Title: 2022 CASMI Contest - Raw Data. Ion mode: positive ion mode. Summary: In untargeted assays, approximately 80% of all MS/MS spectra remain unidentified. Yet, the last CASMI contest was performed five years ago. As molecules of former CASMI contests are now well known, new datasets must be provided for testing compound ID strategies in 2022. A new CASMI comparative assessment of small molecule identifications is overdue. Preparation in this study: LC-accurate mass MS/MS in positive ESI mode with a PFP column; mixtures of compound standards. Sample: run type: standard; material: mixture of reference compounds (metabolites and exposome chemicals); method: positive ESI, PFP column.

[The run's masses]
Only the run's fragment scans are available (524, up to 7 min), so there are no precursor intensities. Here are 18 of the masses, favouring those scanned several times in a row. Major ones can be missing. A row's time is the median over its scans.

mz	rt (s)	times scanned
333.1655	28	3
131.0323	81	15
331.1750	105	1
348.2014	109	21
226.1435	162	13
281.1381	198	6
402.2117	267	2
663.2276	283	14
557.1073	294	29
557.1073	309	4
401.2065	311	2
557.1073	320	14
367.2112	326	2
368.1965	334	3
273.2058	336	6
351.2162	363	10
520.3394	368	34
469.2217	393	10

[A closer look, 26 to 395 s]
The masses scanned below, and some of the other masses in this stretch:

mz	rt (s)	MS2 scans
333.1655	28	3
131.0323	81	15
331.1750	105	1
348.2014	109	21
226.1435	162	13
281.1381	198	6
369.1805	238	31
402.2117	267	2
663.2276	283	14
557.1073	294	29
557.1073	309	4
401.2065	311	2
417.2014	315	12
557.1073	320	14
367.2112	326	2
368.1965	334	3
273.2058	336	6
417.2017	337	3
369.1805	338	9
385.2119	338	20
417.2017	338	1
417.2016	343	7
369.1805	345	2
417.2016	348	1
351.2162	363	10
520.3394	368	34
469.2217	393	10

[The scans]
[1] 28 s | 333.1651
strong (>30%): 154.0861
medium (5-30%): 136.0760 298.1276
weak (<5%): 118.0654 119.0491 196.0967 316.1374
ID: Ion C14H25N2O7+, likely [M+NH4]+ of C14H21NO7; structure open. (p = 0.97). Class: Organooxygen compounds.
Structure candidates for C14H21NO7 [M+NH4]+, most likely first:
N#CC=C1CCC(O)CC1OC1OC(CO)C(O)C(O)C1O, p=28%
none of these, p=72%
Peak assignments:
118.0654: C8H8N+
136.0760: C8H10NO+
154.0861: C8H12NO2+
298.1276: C14H20NO6+ (H2O + NH3 lost)

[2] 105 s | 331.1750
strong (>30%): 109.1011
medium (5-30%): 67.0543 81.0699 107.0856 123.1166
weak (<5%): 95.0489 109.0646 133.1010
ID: Ion formula C16H27O7+; adduct and structure open. (p = 0.93).
Peak assignments:
67.0543: C5H7+
81.0699: C6H9+
95.0489: C6H7O+
107.0856: C8H11+
109.1011: C8H13+
123.1166: C9H15+

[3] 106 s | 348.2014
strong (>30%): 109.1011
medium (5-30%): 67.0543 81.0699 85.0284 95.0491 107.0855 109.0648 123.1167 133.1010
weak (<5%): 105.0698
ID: Ion C16H30NO7+, likely [M+NH4]+ of C16H26O7; structure open. (p = 0.93).
Peak assignments:
67.0543: C5H7+
81.0699: C6H9+
85.0284: C4H5O2+
95.0491: C6H7O+
105.0698: C8H9+
107.0855: C8H11+
109.0648: C7H9O+
109.1011: C8H13+
123.1167: C9H15+
133.1010: C10H13+

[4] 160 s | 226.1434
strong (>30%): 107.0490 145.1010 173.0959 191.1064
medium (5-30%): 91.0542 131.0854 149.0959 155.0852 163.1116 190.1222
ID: Ion formula C12H20NO3+; adduct and structure open. (p = 0.99).
Peak assignments:
91.0542: C7H7+
107.0490: C7H7O+
131.0854: C10H11+
145.1010: C11H13+
149.0959: C10H13O+ (C2H7NO2 lost)
155.0852: C12H11+
163.1116: C11H15O+ (CH5NO2 lost)
173.0959: C12H13O+ (2 H2O + NH3 lost)
190.1222: C12H16NO+ (2 H2O lost)
191.1064: C12H15O2+ (H2O + NH3 lost)

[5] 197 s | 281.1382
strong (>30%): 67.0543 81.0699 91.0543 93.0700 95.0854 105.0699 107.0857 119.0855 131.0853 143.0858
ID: Ion C15H21O5+, likely [M+H]+ of C15H20O5; structure open. (p = 0.91).
Peak assignments:
67.0543: C5H7+
81.0699: C6H9+
91.0543: C7H7+
93.0700: C7H9+
95.0854: C7H11+
105.0699: C8H9+
107.0857: C8H11+
119.0855: C9H11+
131.0853: C10H11+
143.0858: C11H11+

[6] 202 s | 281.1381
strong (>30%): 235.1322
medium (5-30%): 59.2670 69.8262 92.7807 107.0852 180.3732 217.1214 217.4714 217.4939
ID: Ion C15H21O5+, likely [M+H]+ of C15H20O5; structure open. (p = 0.78).
Peak assignments:
107.0852: C8H11+
217.1214: C14H17O2+ (CH2O2 + H2O lost)
235.1322: C14H19O3+ (CH2O2 lost)

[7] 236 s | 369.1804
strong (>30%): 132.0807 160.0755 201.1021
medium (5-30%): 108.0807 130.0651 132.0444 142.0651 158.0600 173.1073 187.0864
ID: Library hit: Mitraphylline; C21H24N2O4; [M+H]+; O=C(OC)C1=COC(C)C2CN3CCC4(C(=O)Nc5ccccc54)C3CC12. Isomers are not excluded. (Indolizidines).
Peak assignments:
108.0807: C7H10N+
130.0651: C9H8N+
132.0444: C8H6NO+
132.0807: C9H10N+
142.0651: C10H8N+
158.0600: C10H8NO+
160.0755: C10H10NO+
173.1073: C11H13N2+
187.0864: C11H11N2O+
201.1021: C12H13N2O+

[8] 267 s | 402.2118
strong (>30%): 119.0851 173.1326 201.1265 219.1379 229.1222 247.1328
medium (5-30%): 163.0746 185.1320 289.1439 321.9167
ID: Ion C19H32NO8+, likely [M+NH4]+ of C19H28O8; structure open. (p = 0.95).
Peak assignments:
119.0851: C9H11+
163.0746: C10H11O2+
173.1326: C13H17+
185.1320: C14H17+
201.1265: C14H17O+
219.1379: C14H19O2+
289.1439: C17H21O4+

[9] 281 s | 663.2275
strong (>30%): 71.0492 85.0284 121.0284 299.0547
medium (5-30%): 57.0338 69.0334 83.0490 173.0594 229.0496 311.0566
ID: Ion C32H39O15+, likely [M+H]+ of C32H38O15; structure open. (p = 0.99). Class: Flavonoids.
Structure candidates for C32H38O15 [M+H]+, most likely first:
Ikarisoside B, CC(C)=CCc1c(O)cc(O)c2c(=O)c(OC3OC(C)C(O)C(O)C3OC3OC(CO)C(O)C(O)C3O)c(-c3ccc(O)cc3)oc12, p=13%
CC(C)=CCc1c(O)cc(O)c2c(=O)c(OC3OC(CO)C(O)C(O)C3OC3OC(C)C(O)C(O)C3O)c(-c3ccc(O)cc3)oc12, p=7%
Epimedoside A, CC(C)=CCc1c(OC2OC(CO)C(O)C(O)C2O)cc(O)c2c(=O)c(OC3OC(C)C(O)C(O)C3O)c(-c3ccc(O)cc3)oc12, p=3%
none of these, p=77%
Peak assignments:
57.0338: C3H5O+
69.0334: C4H5O+
71.0492: C4H7O+
83.0490: C5H7O+
85.0284: C4H5O2+
121.0284: C7H5O2+
173.0594: C11H9O2+
229.0496: C13H9O4+
299.0547: C16H11O6+

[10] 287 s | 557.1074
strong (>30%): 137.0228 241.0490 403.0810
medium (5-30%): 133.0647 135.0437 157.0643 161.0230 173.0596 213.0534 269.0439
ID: Tentatively Fukugetin, O=C1c2c(O)cc(O)cc2OC(c2ccc(O)cc2)C1c1c(O)cc(O)c2c(=O)cc(-c3ccc(O)c(O)c3)oc12 (C30H20O11, [M+H]+). (p = 0.62). Class: Flavonoids.
Structure candidates for C30H20O11 [M+H]+, most likely first:
Fukugetin, O=C1c2c(O)cc(O)cc2OC(c2ccc(O)cc2)C1c1c(O)cc(O)c2c(=O)cc(-c3ccc(O)c(O)c3)oc12, p=62%
3'-Hydroxy-Volkensiflavon, O=C1c2c(O)cc(O)cc2OC(c2ccc(O)c(O)c2)C1c1c(O)cc(O)c2c(=O)cc(-c3ccc(O)cc3)oc12, p=24%
none of these, p=14%
Peak assignments:
133.0647: C9H9O+
135.0437: C8H7O2+
137.0228: C7H5O3+
157.0643: C11H9O+
161.0230: C9H5O3+
173.0596: C11H9O2+
241.0490: C14H9O4+
269.0439: C15H9O5+
403.0810: C23H15O7+

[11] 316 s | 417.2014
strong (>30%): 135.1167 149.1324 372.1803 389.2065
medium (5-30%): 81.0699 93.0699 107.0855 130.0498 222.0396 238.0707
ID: [M+H]+ of C22H28N2O6, probably CC1C=CC2CCCCC2C1c1cc(NC(CCC(N)=O)C(=O)O)c(C=O)c(=O)o1. (p = 0.77). Class: Carboxylic acids and derivatives.
Structure candidates for C22H28N2O6 [M+H]+, most likely first:
CC1C=CC2CCCCC2C1c1cc(NC(CCC(N)=O)C(=O)O)c(C=O)c(=O)o1, p=77%
none of these, p=23%
Peak assignments:
81.0699: C6H9+
93.0699: C7H9+
107.0855: C8H11+
130.0498: C5H8NO3+ from *C(CCC(N)=O)C(=O)O
135.1167: C10H15+
149.1324: C11H17+ from *C1C(C)C=CC2CCCCC21
222.0396: C10H8NO5+
238.0707: C11H12NO5+
372.1803: C21H26NO5+ (CH3NO lost)
389.2065: C21H29N2O5+ (CO lost)

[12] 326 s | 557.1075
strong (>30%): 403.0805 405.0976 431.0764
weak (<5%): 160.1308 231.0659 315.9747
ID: [M+H]+ of C30H20O11, probably Fukugetin, O=C1c2c(O)cc(O)cc2OC(c2ccc(O)cc2)C1c1c(O)cc(O)c2c(=O)cc(-c3ccc(O)c(O)c3)oc12. (p = 0.89). Class: Flavonoids.
Structure candidates for C30H20O11 [M+H]+, most likely first:
Fukugetin, O=C1c2c(O)cc(O)cc2OC(c2ccc(O)cc2)C1c1c(O)cc(O)c2c(=O)cc(-c3ccc(O)c(O)c3)oc12, p=89%
3'-Hydroxy-Volkensiflavon, O=C1c2c(O)cc(O)cc2OC(c2ccc(O)c(O)c2)C1c1c(O)cc(O)c2c(=O)cc(-c3ccc(O)cc3)oc12, p=4%
none of these, p=7%
Peak assignments:
231.0659: C13H11O4+
403.0805: C23H15O7+
405.0976: C23H17O7+
431.0764: C24H15O8+

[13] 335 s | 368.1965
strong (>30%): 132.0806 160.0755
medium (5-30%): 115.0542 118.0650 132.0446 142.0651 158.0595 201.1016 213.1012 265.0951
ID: Ion formula C21H26N3O3+; adduct and structure open. (p = 0.96).
Peak assignments:
115.0542: C9H7+
118.0650: C8H8N+
132.0446: C8H6NO+
132.0806: C9H10N+
142.0651: C10H8N+
158.0595: C10H8NO+
160.0755: C10H10NO+
201.1016: C12H13N2O+
213.1012: C13H13N2O+

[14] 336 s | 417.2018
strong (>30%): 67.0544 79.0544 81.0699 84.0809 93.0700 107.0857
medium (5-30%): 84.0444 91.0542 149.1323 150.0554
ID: Tentatively CC1C=CC2CCCCC2C1c1cc(NC(CCC(N)=O)C(=O)O)c(C=O)c(=O)o1 (C22H28N2O6, [M+H]+). (p = 0.55).
Structure candidates for C22H28N2O6 [M+H]+, most likely first:
CC1C=CC2CCCCC2C1c1cc(NC(CCC(N)=O)C(=O)O)c(C=O)c(=O)o1, p=55%
none of these, p=45%
Peak assignments:
67.0544: C5H7+
79.0544: C6H7+
81.0699: C6H9+
84.0444: C4H6NO+
84.0809: C5H10N+
91.0542: C7H7+
93.0700: C7H9+
107.0857: C8H11+
149.1323: C11H17+
150.0554: C8H8NO2+

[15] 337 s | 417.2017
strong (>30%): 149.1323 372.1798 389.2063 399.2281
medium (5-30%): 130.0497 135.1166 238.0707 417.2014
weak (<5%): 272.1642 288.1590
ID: [M+H]+ of C22H28N2O6, probably CC1C=CC2CCCCC2C1c1cc(NC(CCC(N)=O)C(=O)O)c(C=O)c(=O)o1. (p = 0.75). Class: Carboxylic acids and derivatives.
Structure candidates for C22H28N2O6 [M+H]+, most likely first:
CC1C=CC2CCCCC2C1c1cc(NC(CCC(N)=O)C(=O)O)c(C=O)c(=O)o1, p=75%
none of these, p=25%
Peak assignments:
130.0497: C5H8NO3+ from *C(CCC(N)=O)C(=O)O
135.1166: C10H15+
149.1323: C11H17+ from *C1C(C)C=CC2CCCCC21
238.0707: C11H12NO5+
272.1642: C17H22NO2+
288.1590: C17H22NO3+ from *Nc1cc(C2C(C)C=CC3CCCCC32)oc(=O)c1C=O
372.1798: C21H26NO5+ (CH3NO lost)
389.2063: C21H29N2O5+ (CO lost)
417.2014: C22H29N2O6+ precursor

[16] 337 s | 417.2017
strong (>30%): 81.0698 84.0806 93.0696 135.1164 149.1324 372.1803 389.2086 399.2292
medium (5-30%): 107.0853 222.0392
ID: [M+H]+ of C22H28N2O6, probably CC1C=CC2CCCCC2C1c1cc(NC(CCC(N)=O)C(=O)O)c(C=O)c(=O)o1. (p = 0.76). Class: Carboxylic acids and derivatives.
Structure candidates for C22H28N2O6 [M+H]+, most likely first:
CC1C=CC2CCCCC2C1c1cc(NC(CCC(N)=O)C(=O)O)c(C=O)c(=O)o1, p=76%
none of these, p=24%
Peak assignments:
81.0698: C6H9+
84.0806: C5H10N+
93.0696: C7H9+
107.0853: C8H11+
135.1164: C10H15+
149.1324: C11H17+ from *C1C(C)C=CC2CCCCC21
222.0392: C10H8NO5+
372.1803: C21H26NO5+ (CH3NO lost)

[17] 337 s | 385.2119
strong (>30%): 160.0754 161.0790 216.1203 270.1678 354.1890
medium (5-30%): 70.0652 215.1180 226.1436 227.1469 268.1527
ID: Ion formula C22H29N2O4+; adduct and structure open.

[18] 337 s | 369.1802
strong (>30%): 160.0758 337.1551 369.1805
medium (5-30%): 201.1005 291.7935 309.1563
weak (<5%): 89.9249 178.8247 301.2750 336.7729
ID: [M+H]+ of C21H24N2O4, probably Mitraphylline, COC(=O)C1=COC(C)C2CN3CCC4(C(=O)Nc5ccccc54)C3CC12. (p = 0.82). Class: Indolizidines. A better scan would help confirm this.
Structure candidates for C21H24N2O4 [M+H]+, most likely first:
Mitraphylline, COC(=O)C1=COC(C)C2CN3CCC4(C(=O)Nc5ccccc54)C3CC12, p=82%
none of these, p=18%
Peak assignments:
160.0758: C10H10NO+
337.1551: C20H21N2O3+ (CH4O lost)
369.1805: C21H25N2O4+ precursor

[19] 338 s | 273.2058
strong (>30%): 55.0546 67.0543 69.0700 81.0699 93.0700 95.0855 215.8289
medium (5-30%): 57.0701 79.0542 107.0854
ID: Ion C15H29O4+, likely [M+H]+ of C15H28O4; structure open. (p = 0.87).
Peak assignments:
55.0546: C4H7+
57.0701: C4H9+
67.0543: C5H7+
69.0700: C5H9+
79.0542: C6H7+
81.0699: C6H9+
93.0700: C7H9+
95.0855: C7H11+
107.0854: C8H11+

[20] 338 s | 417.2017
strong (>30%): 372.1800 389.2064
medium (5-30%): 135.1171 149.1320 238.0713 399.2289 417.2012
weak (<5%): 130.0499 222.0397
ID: [M+H]+ of C22H28N2O6, probably CC1C=CC2CCCCC2C1c1cc(NC(CCC(N)=O)C(=O)O)c(C=O)c(=O)o1. (p = 0.77). Class: Carboxylic acids and derivatives.
Structure candidates for C22H28N2O6 [M+H]+, most likely first:
CC1C=CC2CCCCC2C1c1cc(NC(CCC(N)=O)C(=O)O)c(C=O)c(=O)o1, p=77%
none of these, p=23%
Peak assignments:
130.0499: C5H8NO3+ from *C(CCC(N)=O)C(=O)O
135.1171: C10H15+
149.1320: C11H17+ from *C1C(C)C=CC2CCCCC21
238.0713: C11H12NO5+
372.1800: C21H26NO5+ (CH3NO lost)
389.2064: C21H29N2O5+ (CO lost)
417.2012: C22H29N2O6+ precursor

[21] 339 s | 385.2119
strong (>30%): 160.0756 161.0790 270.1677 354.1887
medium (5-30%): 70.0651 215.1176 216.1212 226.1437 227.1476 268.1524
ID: Ion formula C22H29N2O4+; adduct and structure open.

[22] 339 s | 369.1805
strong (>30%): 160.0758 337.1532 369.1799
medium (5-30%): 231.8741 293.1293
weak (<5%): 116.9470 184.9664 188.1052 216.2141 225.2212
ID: [M+H]+ of C21H24N2O4, probably Mitraphylline, COC(=O)C1=COC(C)C2CN3CCC4(C(=O)Nc5ccccc54)C3CC12.

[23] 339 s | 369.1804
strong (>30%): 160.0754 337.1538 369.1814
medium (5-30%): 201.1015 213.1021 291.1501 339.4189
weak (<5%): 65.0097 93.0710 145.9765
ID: [M+H]+ of C21H24N2O4, probably Mitraphylline, COC(=O)C1=COC(C)C2CN3CCC4(C(=O)Nc5ccccc54)C3CC12. (p = 0.85). Class: Indolizidines.
Structure candidates for C21H24N2O4 [M+H]+, most likely first:
Mitraphylline, COC(=O)C1=COC(C)C2CN3CCC4(C(=O)Nc5ccccc54)C3CC12, p=85%
none of these, p=15%
Peak assignments:
160.0754: C10H10NO+
201.1015: C12H13N2O+
213.1021: C13H13N2O+
337.1538: C20H21N2O3+ (CH4O lost)
369.1814: C21H25N2O4+ precursor

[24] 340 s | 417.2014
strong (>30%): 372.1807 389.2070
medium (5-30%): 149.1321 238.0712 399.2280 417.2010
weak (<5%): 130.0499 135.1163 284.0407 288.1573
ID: [M+H]+ of C22H28N2O6, probably CC1C=CC2CCCCC2C1c1cc(NC(CCC(N)=O)C(=O)O)c(C=O)c(=O)o1. (p = 0.78). Class: Carboxylic acids and derivatives.
Structure candidates for C22H28N2O6 [M+H]+, most likely first:
CC1C=CC2CCCCC2C1c1cc(NC(CCC(N)=O)C(=O)O)c(C=O)c(=O)o1, p=78%
none of these, p=22%
Peak assignments:
135.1163: C10H15+
149.1321: C11H17+ from *C1C(C)C=CC2CCCCC21
238.0712: C11H12NO5+
372.1807: C21H26NO5+ (CH3NO lost)
389.2070: C21H29N2O5+ (CO lost)
417.2010: C22H29N2O6+ precursor

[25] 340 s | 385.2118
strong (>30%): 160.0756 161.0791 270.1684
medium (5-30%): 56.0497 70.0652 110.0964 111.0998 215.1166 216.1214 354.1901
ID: Ion formula C22H29N2O4+; adduct and structure open.

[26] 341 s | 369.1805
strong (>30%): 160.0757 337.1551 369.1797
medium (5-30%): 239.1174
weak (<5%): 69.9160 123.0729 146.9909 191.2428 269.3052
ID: [M+H]+ of C21H24N2O4, probably Mitraphylline, COC(=O)C1=COC(C)C2CN3CCC4(C(=O)Nc5ccccc54)C3CC12. (p = 0.72).
Structure candidates for C21H24N2O4 [M+H]+, most likely first:
Mitraphylline, COC(=O)C1=COC(C)C2CN3CCC4(C(=O)Nc5ccccc54)C3CC12, p=72%
COC(=O)C1COC(C)C2C1C=CN1CCC3(C(=O)Nc4ccccc43)C21 (in silico), p=3%
none of these, p=25%
Peak assignments:
160.0757: C10H10NO+
239.1174: C15H15N2O+
337.1551: C20H21N2O3+ (CH4O lost)
369.1797: C21H25N2O4+ precursor

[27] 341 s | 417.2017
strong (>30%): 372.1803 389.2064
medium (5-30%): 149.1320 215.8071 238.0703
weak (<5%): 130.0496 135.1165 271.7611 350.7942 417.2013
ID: [M+H]+ of C22H28N2O6, probably CC1C=CC2CCCCC2C1c1cc(NC(CCC(N)=O)C(=O)O)c(C=O)c(=O)o1. (p = 0.78). Class: Carboxylic acids and derivatives.
Structure candidates for C22H28N2O6 [M+H]+, most likely first:
CC1C=CC2CCCCC2C1c1cc(NC(CCC(N)=O)C(=O)O)c(C=O)c(=O)o1, p=78%
none of these, p=22%
Peak assignments:
130.0496: C5H8NO3+ from *C(CCC(N)=O)C(=O)O
135.1165: C10H15+
149.1320: C11H17+ from *C1C(C)C=CC2CCCCC21
238.0703: C11H12NO5+
372.1803: C21H26NO5+ (CH3NO lost)
389.2064: C21H29N2O5+ (CO lost)
417.2013: C22H29N2O6+ precursor

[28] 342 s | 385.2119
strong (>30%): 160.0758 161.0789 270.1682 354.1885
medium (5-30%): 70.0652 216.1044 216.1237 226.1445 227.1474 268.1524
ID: Ion formula C22H29N2O4+; adduct and structure open. Some main peaks are unassigned, so the spectrum may be mixed.

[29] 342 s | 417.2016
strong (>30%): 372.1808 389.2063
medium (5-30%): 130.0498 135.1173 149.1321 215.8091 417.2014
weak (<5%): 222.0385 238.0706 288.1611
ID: [M+H]+ of C22H28N2O6, probably CC1C=CC2CCCCC2C1c1cc(NC(CCC(N)=O)C(=O)O)c(C=O)c(=O)o1. (p = 0.78). Class: Carboxylic acids and derivatives.
Structure candidates for C22H28N2O6 [M+H]+, most likely first:
CC1C=CC2CCCCC2C1c1cc(NC(CCC(N)=O)C(=O)O)c(C=O)c(=O)o1, p=78%
none of these, p=22%
Peak assignments:
130.0498: C5H8NO3+ from *C(CCC(N)=O)C(=O)O
135.1173: C10H15+
149.1321: C11H17+ from *C1C(C)C=CC2CCCCC21
238.0706: C11H12NO5+
372.1808: C21H26NO5+ (CH3NO lost)
389.2063: C21H29N2O5+ (CO lost)
417.2014: C22H29N2O6+ precursor

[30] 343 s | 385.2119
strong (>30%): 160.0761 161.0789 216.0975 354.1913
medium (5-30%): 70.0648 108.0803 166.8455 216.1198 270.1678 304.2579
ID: Ion formula C22H29N2O4+; adduct and structure open. A better scan would help confirm this. Some main peaks are unassigned, so the spectrum may be mixed.

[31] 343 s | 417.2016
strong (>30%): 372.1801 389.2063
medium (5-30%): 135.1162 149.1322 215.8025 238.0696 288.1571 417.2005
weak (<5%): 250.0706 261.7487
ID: [M+H]+ of C22H28N2O6, probably CC1C=CC2CCCCC2C1c1cc(NC(CCC(N)=O)C(=O)O)c(C=O)c(=O)o1. (p = 0.77). Class: Carboxylic acids and derivatives.
Structure candidates for C22H28N2O6 [M+H]+, most likely first:
CC1C=CC2CCCCC2C1c1cc(NC(CCC(N)=O)C(=O)O)c(C=O)c(=O)o1, p=77%
none of these, p=23%
Peak assignments:
135.1162: C10H15+
149.1322: C11H17+ from *C1C(C)C=CC2CCCCC21
250.0706: C12H12NO5+
372.1801: C21H26NO5+ (CH3NO lost)
389.2063: C21H29N2O5+ (CO lost)
417.2005: C22H29N2O6+ precursor

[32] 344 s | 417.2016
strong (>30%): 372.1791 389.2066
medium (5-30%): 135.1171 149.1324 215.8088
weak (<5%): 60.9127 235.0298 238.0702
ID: [M+H]+ of C22H28N2O6, probably CC1C=CC2CCCCC2C1c1cc(NC(CCC(N)=O)C(=O)O)c(C=O)c(=O)o1. (p = 0.77). Class: Carboxylic acids and derivatives.
Structure candidates for C22H28N2O6 [M+H]+, most likely first:
CC1C=CC2CCCCC2C1c1cc(NC(CCC(N)=O)C(=O)O)c(C=O)c(=O)o1, p=77%
none of these, p=23%
Peak assignments:
135.1171: C10H15+
149.1324: C11H17+ from *C1C(C)C=CC2CCCCC21
238.0702: C11H12NO5+
389.2066: C21H29N2O5+ (CO lost)

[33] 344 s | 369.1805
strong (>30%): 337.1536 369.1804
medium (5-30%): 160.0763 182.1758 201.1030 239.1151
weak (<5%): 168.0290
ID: [M+H]+ of C21H24N2O4, probably Mitraphylline, COC(=O)C1=COC(C)C2CN3CCC4(C(=O)Nc5ccccc54)C3CC12. (p = 0.73). Class: Indolizidines.
Structure candidates for C21H24N2O4 [M+H]+, most likely first:
Mitraphylline, COC(=O)C1=COC(C)C2CN3CCC4(C(=O)Nc5ccccc54)C3CC12, p=73%
COC(=O)C1COC(C)C2C1C=CN1CCC3(C(=O)Nc4ccccc43)C21 (in silico), p=3%
none of these, p=24%
Peak assignments:
160.0763: C10H10NO+
168.0290: C7H6NO4+
201.1030: C12H13N2O+
337.1536: C20H21N2O3+ (CH4O lost)
369.1804: C21H25N2O4+ precursor

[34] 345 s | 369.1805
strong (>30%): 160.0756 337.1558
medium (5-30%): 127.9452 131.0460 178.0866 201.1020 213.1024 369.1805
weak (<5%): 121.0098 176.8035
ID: [M+H]+ of C21H24N2O4, probably Mitraphylline, COC(=O)C1=COC(C)C2CN3CCC4(C(=O)Nc5ccccc54)C3CC12. (p = 0.86). Class: Indolizidines.
Structure candidates for C21H24N2O4 [M+H]+, most likely first:
Mitraphylline, COC(=O)C1=COC(C)C2CN3CCC4(C(=O)Nc5ccccc54)C3CC12, p=86%
none of these, p=14%
Peak assignments:
131.0460: C4H7N2O3+
160.0756: C10H10NO+
178.0866: C10H12NO2+
201.1020: C12H13N2O+
213.1024: C13H13N2O+
369.1805: C21H25N2O4+ precursor

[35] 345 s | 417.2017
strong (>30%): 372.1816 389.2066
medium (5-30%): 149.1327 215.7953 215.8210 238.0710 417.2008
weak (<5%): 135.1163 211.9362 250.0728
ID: [M+H]+ of C22H28N2O6, probably CC1C=CC2CCCCC2C1c1cc(NC(CCC(N)=O)C(=O)O)c(C=O)c(=O)o1. (p = 0.76). Class: Carboxylic acids and derivatives.
Structure candidates for C22H28N2O6 [M+H]+, most likely first:
CC1C=CC2CCCCC2C1c1cc(NC(CCC(N)=O)C(=O)O)c(C=O)c(=O)o1, p=76%
none of these, p=24%
Peak assignments:
135.1163: C10H15+
149.1327: C11H17+ from *C1C(C)C=CC2CCCCC21
238.0710: C11H12NO5+
389.2066: C21H29N2O5+ (CO lost)
417.2008: C22H29N2O6+ precursor

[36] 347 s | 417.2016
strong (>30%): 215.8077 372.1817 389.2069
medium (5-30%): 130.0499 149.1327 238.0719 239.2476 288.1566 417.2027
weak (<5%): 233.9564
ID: [M+H]+ of C22H28N2O6, probably CC1C=CC2CCCCC2C1c1cc(NC(CCC(N)=O)C(=O)O)c(C=O)c(=O)o1. (p = 0.76). Class: Carboxylic acids and derivatives.
Structure candidates for C22H28N2O6 [M+H]+, most likely first:
CC1C=CC2CCCCC2C1c1cc(NC(CCC(N)=O)C(=O)O)c(C=O)c(=O)o1, p=76%
none of these, p=24%
Peak assignments:
130.0499: C5H8NO3+ from *C(CCC(N)=O)C(=O)O
149.1327: C11H17+ from *C1C(C)C=CC2CCCCC21
389.2069: C21H29N2O5+ (CO lost)
417.2027: C22H29N2O6+ precursor

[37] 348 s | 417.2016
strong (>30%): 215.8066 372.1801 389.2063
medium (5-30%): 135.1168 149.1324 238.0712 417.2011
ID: [M+H]+ of C22H28N2O6, probably CC1C=CC2CCCCC2C1c1cc(NC(CCC(N)=O)C(=O)O)c(C=O)c(=O)o1. (p = 0.77). Class: Carboxylic acids and derivatives.
Structure candidates for C22H28N2O6 [M+H]+, most likely first:
CC1C=CC2CCCCC2C1c1cc(NC(CCC(N)=O)C(=O)O)c(C=O)c(=O)o1, p=77%
none of these, p=23%
Peak assignments:
135.1168: C10H15+
149.1324: C11H17+ from *C1C(C)C=CC2CCCCC21
238.0712: C11H12NO5+
372.1801: C21H26NO5+ (CH3NO lost)
389.2063: C21H29N2O5+ (CO lost)
417.2011: C22H29N2O6+ precursor

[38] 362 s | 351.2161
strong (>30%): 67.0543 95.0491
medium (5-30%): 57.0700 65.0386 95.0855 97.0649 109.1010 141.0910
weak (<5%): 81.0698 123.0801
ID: Ion C20H31O5+, likely [M+H]+ of C20H30O5; structure open. (p = 0.83).
Structure candidates, most likely first:
CC=CC=CC(=O)OC1(C)C(=O)OC(C(C)CC(C)=CC)C(C)C1O as [M+H]+, p=10%
Streptenol H, CC=CC=CC(=O)CC(O)CCOC(CCO)CC(=O)C=CC=CC as [M+H]+, p=5%
CC=CC=CC(=O)OC1C(C)C(C(C)CC(C)=CC)OC(=O)C1(C)O as [M+H]+, p=4%
Desacetylcolforsin, C=CC1(C)CC(=O)C2(O)C(C)(O1)C(O)C(O)C1C(C)(C)CCC(O)C12C as [M+H-H2O]+, p=3%
none of these, p=78%
Peak assignments:
57.0700: C4H9+
65.0386: C5H5+
67.0543: C5H7+
81.0698: C6H9+
95.0491: C6H7O+
95.0855: C7H11+
97.0649: C6H9O+
109.1010: C8H13+
123.0801: C8H11O+
141.0910: C8H13O2+

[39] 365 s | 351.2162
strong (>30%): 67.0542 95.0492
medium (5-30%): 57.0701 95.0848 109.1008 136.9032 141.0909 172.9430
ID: Ion C20H31O5+, likely [M+H]+ of C20H30O5; structure open. (p = 0.82).
Structure candidates, most likely first:
CC=CC=CC(=O)OC1(C)C(=O)OC(C(C)CC(C)=CC)C(C)C1O as [M+H]+, p=10%
Streptenol H, CC=CC=CC(=O)CC(O)CCOC(CCO)CC(=O)C=CC=CC as [M+H]+, p=5%
CC=CC=CC(=O)OC1C(C)C(C(C)CC(C)=CC)OC(=O)C1(C)O as [M+H]+, p=4%
Desacetylcolforsin, C=CC1(C)CC(=O)C2(O)C(C)(O1)C(O)C(O)C1C(C)(C)CCC(O)C12C as [M+H-H2O]+, p=3%
none of these, p=78%
Peak assignments:
57.0701: C4H9+
67.0542: C5H7+
95.0492: C6H7O+
95.0848: C7H11+
109.1008: C8H13+
141.0909: C8H13O2+

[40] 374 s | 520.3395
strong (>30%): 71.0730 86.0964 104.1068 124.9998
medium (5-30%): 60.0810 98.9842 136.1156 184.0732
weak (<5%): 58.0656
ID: Ion C26H51NO7P+, likely [M]+ of C26H51NO7P; structure open. (p = 0.80). Class: Glycerophospholipids.
Peak assignments:
58.0656: C3H8N+
60.0810: C3H10N+
86.0964: C5H12N+
98.9842: H4O4P+
104.1068: C5H14NO+
124.9998: C2H6O4P+
184.0732: C5H15NO4P+

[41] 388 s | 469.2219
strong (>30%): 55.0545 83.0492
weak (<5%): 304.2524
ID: Best ion formula, uncertain: C27H33O7+. (p = 0.54).
Peak assignments:
55.0545: C4H7+
83.0492: C5H7O+

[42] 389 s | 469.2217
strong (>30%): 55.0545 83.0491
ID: Best ion formula, uncertain: C27H33O7+. A better scan would help confirm this. (p = 0.69).
Peak assignments:
55.0545: C4H7+
83.0491: C5H7O+

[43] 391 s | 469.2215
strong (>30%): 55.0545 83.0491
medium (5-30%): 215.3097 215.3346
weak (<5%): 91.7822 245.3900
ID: Best ion formula, uncertain: C27H33O7+. A better scan would help confirm this. (p = 0.69).
Peak assignments:
55.0545: C4H7+
83.0491: C5H7O+

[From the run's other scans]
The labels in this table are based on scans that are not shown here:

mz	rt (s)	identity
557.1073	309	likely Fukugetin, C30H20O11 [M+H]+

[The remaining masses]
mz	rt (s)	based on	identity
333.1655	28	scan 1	probably C14H21NO7 [M+NH4]+
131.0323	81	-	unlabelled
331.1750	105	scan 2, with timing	probably [M+H]+ of the molecule that gives 348.2014 (C16H26O7)
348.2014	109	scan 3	probably C16H26O7 [M+NH4]+
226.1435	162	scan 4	C12H20NO3+
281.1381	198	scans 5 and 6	probably C15H20O5 [M+H]+
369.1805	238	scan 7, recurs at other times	putatively Mitraphylline, C21H24N2O4 [M+H]+ (perhaps background, or a peak's tail)
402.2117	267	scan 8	probably C19H28O8 [M+NH4]+
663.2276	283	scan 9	probably C32H38O15 [M+H]+
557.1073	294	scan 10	tentatively Fukugetin, C30H20O11 [M+H]+
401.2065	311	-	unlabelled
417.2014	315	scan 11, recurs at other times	likely CC1C=CC2CCCCC2C1c1cc(NC(CCC(N)=O)C(=O)O)c(C=O)c(=O)o1, C22H28N2O6 [M+H]+ (perhaps background, or a peak's tail)
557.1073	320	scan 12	likely Fukugetin, C30H20O11 [M+H]+
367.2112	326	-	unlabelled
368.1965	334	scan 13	C21H26N3O3+
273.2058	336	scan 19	probably C15H28O4 [M+H]+
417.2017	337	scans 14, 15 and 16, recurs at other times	likely CC1C=CC2CCCCC2C1c1cc(NC(CCC(N)=O)C(=O)O)c(C=O)c(=O)o1, C22H28N2O6 [M+H]+ (perhaps background, or a peak's tail)
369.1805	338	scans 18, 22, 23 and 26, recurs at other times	likely Mitraphylline, C21H24N2O4 [M+H]+ (perhaps background, or a peak's tail)
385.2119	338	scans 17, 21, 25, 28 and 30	probably C22H29N2O4+
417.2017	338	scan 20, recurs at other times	likely CC1C=CC2CCCCC2C1c1cc(NC(CCC(N)=O)C(=O)O)c(C=O)c(=O)o1, C22H28N2O6 [M+H]+ (perhaps background, or a peak's tail)
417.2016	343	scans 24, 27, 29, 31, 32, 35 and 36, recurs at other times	likely CC1C=CC2CCCCC2C1c1cc(NC(CCC(N)=O)C(=O)O)c(C=O)c(=O)o1, C22H28N2O6 [M+H]+ (perhaps background, or a peak's tail)
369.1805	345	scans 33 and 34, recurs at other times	likely Mitraphylline, C21H24N2O4 [M+H]+ (perhaps background, or a peak's tail)
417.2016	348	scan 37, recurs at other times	likely CC1C=CC2CCCCC2C1c1cc(NC(CCC(N)=O)C(=O)O)c(C=O)c(=O)o1, C22H28N2O6 [M+H]+ (perhaps background, or a peak's tail)
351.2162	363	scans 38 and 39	probably C20H30O5 [M+H]+
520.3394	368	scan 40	probably C26H51NO7P [M]+
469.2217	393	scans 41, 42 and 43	tentatively C27H33O7+

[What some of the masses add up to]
- At 109 s, 2 masses probably come from one molecule, C16H26O7: 348.2014 [M+NH4]+ and 331.1750 [M+H]+.